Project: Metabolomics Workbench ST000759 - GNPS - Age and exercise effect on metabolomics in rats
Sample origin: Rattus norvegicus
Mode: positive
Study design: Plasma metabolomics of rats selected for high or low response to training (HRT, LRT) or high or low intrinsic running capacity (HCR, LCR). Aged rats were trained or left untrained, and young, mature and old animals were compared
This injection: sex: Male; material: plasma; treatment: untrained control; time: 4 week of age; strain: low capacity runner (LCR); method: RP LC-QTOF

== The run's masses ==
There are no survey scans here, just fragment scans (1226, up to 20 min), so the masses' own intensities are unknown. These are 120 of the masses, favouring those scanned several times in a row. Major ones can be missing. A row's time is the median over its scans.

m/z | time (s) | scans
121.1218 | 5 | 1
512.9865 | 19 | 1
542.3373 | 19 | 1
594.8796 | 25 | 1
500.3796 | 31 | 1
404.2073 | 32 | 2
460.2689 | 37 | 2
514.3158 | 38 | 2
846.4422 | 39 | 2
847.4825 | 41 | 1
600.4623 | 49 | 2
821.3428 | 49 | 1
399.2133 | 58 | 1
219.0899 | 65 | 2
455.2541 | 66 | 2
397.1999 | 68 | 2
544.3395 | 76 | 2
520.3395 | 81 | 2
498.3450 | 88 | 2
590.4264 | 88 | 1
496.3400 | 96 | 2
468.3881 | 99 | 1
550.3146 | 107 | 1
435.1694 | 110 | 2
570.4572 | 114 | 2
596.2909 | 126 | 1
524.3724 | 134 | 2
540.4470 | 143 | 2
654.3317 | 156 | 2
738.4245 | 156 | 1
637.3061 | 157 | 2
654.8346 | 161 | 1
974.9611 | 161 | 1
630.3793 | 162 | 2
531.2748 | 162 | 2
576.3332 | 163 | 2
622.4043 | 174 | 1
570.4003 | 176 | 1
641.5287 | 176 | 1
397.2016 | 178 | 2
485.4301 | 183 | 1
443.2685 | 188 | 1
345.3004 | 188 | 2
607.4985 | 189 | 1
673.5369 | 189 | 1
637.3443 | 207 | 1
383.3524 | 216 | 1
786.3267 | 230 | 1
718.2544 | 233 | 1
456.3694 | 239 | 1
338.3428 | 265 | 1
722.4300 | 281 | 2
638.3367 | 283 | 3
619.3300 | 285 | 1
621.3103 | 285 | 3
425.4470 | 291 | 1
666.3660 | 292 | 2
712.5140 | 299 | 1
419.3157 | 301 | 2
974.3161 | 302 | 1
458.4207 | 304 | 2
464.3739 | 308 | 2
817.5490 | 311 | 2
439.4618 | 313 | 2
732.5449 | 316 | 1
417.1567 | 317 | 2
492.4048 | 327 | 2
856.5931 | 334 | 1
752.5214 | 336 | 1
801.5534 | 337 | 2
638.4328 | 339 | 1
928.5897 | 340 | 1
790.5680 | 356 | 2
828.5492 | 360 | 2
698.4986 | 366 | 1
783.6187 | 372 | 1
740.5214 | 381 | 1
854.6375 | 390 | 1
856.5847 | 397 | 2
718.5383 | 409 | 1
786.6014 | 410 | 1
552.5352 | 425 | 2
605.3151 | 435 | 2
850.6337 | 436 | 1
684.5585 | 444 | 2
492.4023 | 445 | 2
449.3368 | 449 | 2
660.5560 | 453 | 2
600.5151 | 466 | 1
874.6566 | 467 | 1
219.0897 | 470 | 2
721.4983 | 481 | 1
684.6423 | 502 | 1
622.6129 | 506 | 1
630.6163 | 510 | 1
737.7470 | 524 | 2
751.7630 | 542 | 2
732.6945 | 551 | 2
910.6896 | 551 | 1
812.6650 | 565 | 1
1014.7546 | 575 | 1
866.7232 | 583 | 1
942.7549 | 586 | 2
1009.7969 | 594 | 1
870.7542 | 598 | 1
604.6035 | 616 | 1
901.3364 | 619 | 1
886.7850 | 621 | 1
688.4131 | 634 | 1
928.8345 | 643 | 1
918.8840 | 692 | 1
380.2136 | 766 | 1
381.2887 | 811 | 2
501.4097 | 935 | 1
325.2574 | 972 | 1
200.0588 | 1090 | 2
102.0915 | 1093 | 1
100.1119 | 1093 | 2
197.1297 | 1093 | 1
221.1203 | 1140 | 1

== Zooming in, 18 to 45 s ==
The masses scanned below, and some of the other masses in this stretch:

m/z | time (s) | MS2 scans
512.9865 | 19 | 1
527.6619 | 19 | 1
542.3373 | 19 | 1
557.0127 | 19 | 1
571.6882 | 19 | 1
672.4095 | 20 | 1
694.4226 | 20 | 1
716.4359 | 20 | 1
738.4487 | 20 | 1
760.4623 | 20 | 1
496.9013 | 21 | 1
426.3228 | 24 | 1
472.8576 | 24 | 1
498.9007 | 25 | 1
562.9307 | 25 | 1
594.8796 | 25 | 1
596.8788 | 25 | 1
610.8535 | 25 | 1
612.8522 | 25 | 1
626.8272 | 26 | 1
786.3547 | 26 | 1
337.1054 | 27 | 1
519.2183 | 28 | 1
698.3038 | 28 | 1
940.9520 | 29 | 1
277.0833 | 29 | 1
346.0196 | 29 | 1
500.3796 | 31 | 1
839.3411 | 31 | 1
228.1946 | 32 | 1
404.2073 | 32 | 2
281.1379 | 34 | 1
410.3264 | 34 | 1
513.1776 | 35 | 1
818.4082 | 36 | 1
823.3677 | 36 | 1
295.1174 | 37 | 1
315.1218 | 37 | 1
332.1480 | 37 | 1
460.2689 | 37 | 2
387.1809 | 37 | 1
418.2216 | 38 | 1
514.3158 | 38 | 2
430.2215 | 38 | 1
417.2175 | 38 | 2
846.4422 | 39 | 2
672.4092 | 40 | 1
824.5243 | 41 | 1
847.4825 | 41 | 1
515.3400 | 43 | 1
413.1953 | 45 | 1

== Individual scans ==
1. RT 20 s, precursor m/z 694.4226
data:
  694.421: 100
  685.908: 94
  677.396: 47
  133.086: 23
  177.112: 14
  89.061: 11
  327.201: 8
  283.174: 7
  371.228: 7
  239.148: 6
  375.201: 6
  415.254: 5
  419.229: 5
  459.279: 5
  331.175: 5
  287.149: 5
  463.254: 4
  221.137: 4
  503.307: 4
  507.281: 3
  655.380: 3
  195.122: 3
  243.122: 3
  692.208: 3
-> Mass differences fit NH3 to 677.396. Low-mass fragments fit 89.061 C4H9O2+.

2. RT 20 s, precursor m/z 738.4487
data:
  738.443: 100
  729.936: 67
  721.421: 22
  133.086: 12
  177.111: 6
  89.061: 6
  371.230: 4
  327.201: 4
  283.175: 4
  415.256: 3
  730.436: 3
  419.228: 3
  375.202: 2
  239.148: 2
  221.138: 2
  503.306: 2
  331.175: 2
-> Mass differences fit NH3 to 721.421. Low-mass fragments fit 89.061 C4H9O2+.

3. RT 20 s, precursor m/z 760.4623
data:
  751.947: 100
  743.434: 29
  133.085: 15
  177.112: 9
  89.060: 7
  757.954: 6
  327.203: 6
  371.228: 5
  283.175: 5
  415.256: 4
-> Mass differences fit NH3 to 743.434. Low-mass fragments fit 89.060 C4H9O2+.

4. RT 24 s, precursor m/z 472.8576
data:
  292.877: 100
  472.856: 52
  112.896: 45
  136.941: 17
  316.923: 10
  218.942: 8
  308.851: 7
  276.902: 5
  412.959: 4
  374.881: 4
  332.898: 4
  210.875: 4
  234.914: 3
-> Likely inorganic or metal-containing ion. (p = 0.80)

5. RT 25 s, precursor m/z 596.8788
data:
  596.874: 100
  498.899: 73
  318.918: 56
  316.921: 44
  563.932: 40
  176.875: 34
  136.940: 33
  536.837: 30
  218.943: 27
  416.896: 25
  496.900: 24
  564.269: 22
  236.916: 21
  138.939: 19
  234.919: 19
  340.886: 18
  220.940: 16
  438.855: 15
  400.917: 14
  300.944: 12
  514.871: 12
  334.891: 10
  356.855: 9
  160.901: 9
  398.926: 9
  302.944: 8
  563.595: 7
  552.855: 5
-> Likely inorganic or metal-containing ion. (p = 0.80)

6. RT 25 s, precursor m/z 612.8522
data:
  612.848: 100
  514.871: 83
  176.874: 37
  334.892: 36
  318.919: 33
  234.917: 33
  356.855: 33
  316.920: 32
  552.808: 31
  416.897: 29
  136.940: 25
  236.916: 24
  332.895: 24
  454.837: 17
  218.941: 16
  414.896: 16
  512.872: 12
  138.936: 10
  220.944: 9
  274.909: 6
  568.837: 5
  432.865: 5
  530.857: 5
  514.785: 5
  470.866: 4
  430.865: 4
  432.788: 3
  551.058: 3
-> Likely inorganic or metal-containing ion. (p = 0.80)

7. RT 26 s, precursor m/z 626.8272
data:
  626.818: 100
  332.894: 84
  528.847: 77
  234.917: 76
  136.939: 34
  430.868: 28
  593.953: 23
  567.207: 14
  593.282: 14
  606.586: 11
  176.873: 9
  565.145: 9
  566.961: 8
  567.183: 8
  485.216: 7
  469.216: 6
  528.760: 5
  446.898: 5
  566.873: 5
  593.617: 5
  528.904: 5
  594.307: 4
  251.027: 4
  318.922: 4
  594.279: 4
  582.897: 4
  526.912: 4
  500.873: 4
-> Likely inorganic or metal-containing ion. (p = 0.80)

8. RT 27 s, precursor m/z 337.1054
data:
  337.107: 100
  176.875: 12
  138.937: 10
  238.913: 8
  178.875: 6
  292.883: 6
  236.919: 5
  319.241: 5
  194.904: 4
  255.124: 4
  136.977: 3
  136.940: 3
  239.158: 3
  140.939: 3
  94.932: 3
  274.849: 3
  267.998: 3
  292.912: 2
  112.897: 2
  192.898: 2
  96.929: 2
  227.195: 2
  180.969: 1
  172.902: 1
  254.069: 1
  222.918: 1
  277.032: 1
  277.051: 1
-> Tentative composition C18H18NaO5+. Another ion of the same compound would help confirm this.

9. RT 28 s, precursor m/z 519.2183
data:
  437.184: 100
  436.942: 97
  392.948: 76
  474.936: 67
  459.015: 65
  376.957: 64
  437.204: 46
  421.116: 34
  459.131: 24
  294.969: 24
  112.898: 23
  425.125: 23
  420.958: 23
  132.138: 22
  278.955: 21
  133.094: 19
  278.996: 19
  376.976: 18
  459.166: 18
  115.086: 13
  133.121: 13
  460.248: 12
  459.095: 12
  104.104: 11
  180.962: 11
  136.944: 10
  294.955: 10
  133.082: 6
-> Low-mass fragments fit 132.138 C7H18NO+, 115.086 C5H11N2O+.

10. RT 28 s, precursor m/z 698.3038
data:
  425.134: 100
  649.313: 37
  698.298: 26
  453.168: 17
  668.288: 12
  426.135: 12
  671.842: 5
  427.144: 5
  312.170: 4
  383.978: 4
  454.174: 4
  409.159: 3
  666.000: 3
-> Tentative formulas, best first: C33H48NO15+ 0.10.

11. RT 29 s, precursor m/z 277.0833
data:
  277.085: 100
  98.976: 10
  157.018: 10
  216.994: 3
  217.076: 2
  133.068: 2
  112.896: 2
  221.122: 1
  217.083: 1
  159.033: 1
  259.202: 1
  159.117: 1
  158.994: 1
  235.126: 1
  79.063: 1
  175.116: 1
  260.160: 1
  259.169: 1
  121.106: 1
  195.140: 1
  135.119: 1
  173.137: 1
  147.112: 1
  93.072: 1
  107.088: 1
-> Tentative composition C13H18KO4+. Another ion of the same compound would help confirm this.

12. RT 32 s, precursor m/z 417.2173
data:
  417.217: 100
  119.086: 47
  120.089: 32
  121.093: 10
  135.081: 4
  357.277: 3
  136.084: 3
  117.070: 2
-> Low-mass fragments fit 119.086 C9H11+. Tentative formulas, best first: C26H29N2O3+ 0.30.

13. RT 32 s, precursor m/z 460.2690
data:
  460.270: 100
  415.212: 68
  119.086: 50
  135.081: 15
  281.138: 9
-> Mass differences fit C2H7N to 415.212. Fragment formulas: 415.212 C24H31O6+, 119.086 C9H11+. Tentative composition C26H38NO6+. (p = 0.59)

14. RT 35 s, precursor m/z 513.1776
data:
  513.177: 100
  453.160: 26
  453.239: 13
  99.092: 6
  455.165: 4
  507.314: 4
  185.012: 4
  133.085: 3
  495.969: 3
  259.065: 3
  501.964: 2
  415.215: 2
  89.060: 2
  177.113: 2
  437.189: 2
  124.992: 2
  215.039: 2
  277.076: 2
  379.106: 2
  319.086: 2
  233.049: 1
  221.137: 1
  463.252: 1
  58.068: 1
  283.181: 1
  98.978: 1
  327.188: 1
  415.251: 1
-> Mass differences fit C2H4O2 to 453.160. Low-mass fragments fit 99.092 C5H11N2+, 89.060 C4H9O2+.

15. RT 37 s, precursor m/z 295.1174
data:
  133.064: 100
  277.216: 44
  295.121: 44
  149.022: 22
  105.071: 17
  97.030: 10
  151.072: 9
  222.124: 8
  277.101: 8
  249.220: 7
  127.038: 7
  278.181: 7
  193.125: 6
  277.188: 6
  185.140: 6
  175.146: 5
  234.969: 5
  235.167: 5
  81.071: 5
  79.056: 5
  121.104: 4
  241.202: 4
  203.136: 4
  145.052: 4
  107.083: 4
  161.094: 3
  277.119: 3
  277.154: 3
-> Mass differences fit C6H10O5 to 133.064. Low-mass fragments fit 105.071 C8H9+, 97.030 C5H5O2+.

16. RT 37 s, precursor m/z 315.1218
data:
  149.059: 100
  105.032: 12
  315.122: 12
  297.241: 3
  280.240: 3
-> Tentatively Diethylene glycol dibenzoate, O=C(OCCOCCOC(=O)c1ccccc1)c1ccccc1 (C18H18O5, [M+H]+). Another ion of the same compound would help confirm this. (p = 0.50)

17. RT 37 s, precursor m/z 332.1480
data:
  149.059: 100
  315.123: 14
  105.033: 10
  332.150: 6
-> Comes out with scan 16, and the two masses fit one molecule, C18H18O5, as [M+H]+ there and [M+NH4]+ here. Mass differences fit NH3 to 315.123. Peaks explained: 315.123 C18H19O5+, 149.059 C9H9O2+, 105.033 C7H5O+. Likely Diethylene glycol dibenzoate, O=C(OCCOCCOC(=O)c1ccccc1)c1ccccc1 (C18H18O5, [M+NH4]+). (p = 0.87). Class: Benzene and substituted derivatives.
Chance of each structure for C18H18O5 [M+NH4]+: Diethylene glycol dibenzoate, O=C(OCCOCCOC(=O)c1ccccc1)c1ccccc1: 0.87; something else: 0.13

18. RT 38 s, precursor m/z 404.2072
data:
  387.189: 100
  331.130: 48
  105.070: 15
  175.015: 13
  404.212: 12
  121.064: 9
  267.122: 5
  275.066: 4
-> Fragments: 267.122 C14H19O5+, 121.064 C8H9O+, 105.070 C8H9+. Tentative composition C22H30NO6+. Some main peaks are unassigned, so the spectrum may be mixed.

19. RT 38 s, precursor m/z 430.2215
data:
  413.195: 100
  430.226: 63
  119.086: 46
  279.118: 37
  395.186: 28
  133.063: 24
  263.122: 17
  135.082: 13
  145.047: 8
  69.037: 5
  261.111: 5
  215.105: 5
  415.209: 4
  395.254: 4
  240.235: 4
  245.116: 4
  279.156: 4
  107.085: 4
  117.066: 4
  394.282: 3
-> Mass differences fit NH3 to 413.195, H2O + NH3 to 395.186. Low-mass fragments fit 135.082 C9H11O+, 119.086 C9H11+.

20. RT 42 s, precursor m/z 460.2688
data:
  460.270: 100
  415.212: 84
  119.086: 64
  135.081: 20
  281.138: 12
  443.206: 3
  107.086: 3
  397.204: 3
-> Mass differences fit C2H7N to 415.212. Fragment formulas: 415.212 C24H31O6+, 281.138 C15H21O5+, 135.081 C9H11O+, 119.086 C9H11+. Tentative composition C26H38NO6+. (p = 0.59)

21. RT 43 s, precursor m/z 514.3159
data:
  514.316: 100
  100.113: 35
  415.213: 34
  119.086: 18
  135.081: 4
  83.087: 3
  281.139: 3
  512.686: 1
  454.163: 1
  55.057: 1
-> Low-mass fragments fit 119.086 C9H11+, 100.113 C6H14N+, 83.087 C6H11+. Tentative formulas, best first: C30H44NO6+ 0.40.

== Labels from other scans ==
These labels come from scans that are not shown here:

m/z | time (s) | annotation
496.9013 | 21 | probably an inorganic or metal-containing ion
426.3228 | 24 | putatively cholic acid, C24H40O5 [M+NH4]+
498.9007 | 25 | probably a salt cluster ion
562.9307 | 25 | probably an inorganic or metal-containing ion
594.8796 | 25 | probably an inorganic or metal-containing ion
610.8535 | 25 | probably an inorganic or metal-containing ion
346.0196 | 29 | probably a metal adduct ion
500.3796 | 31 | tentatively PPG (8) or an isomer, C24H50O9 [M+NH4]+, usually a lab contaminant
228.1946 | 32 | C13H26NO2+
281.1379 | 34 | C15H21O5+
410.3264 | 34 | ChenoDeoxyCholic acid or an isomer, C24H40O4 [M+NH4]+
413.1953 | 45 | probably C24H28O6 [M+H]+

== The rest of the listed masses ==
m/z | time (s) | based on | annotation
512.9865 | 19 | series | likely a PEG-type polymer or detergent, in a series 44.026 Da apart in neutral mass
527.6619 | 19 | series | likely a PEG-type polymer or detergent, in a series 44.026 Da apart in neutral mass
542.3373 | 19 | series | likely a PEG-type polymer or detergent, in a series 44.026 Da apart in neutral mass
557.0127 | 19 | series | likely a PEG-type polymer or detergent, in a series 44.026 Da apart in neutral mass
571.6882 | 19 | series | likely a PEG-type polymer or detergent, in a series 44.026 Da apart in neutral mass
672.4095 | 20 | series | likely a PEG-type polymer or detergent, in a series 44.026 Da apart in neutral mass
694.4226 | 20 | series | likely a PEG-type polymer or detergent, in a series 44.026 Da apart in neutral mass
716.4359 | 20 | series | likely a PEG-type polymer or detergent, in a series 44.026 Da apart in neutral mass
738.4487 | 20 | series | likely a PEG-type polymer or detergent, in a series 44.026 Da apart in neutral mass
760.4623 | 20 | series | likely a PEG-type polymer or detergent, in a series 44.026 Da apart in neutral mass
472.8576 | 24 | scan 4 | probably an inorganic or metal-containing ion
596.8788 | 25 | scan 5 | probably an inorganic or metal-containing ion
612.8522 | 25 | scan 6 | probably an inorganic or metal-containing ion
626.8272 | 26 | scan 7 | probably an inorganic or metal-containing ion
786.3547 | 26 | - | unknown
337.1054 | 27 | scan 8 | tentatively C18H18NaO5+
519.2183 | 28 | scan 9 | unknown
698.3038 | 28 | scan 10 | unknown
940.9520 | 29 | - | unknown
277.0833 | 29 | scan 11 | tentatively C13H18KO4+
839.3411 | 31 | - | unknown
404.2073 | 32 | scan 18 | tentatively C22H30NO6+ (the spectrum may be mixed)
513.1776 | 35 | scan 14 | unknown
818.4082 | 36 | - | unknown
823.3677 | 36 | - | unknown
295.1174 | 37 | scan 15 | unknown
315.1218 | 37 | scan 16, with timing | probably [M+H]+ of the molecule that gives 332.1480 (likely Diethylene glycol dibenzoate), usually a lab contaminant
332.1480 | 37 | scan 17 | likely Diethylene glycol dibenzoate, C18H18O5 [M+NH4]+, usually a lab contaminant
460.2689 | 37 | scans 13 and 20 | tentatively C26H38NO6+
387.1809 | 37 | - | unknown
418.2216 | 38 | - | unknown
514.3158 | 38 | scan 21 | unknown
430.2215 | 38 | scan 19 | unknown
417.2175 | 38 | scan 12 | unknown
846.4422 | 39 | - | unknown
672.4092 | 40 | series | likely a PEG-type polymer or detergent, in a series 44.026 Da apart in neutral mass
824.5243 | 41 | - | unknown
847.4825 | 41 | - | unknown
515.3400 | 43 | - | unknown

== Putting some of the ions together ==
- At 37 s, 2 masses probably come from one molecule, likely Diethylene glycol dibenzoate (C18H18O5), usually a lab contaminant: 332.1480 [M+NH4]+ and 315.1218 [M+H]+.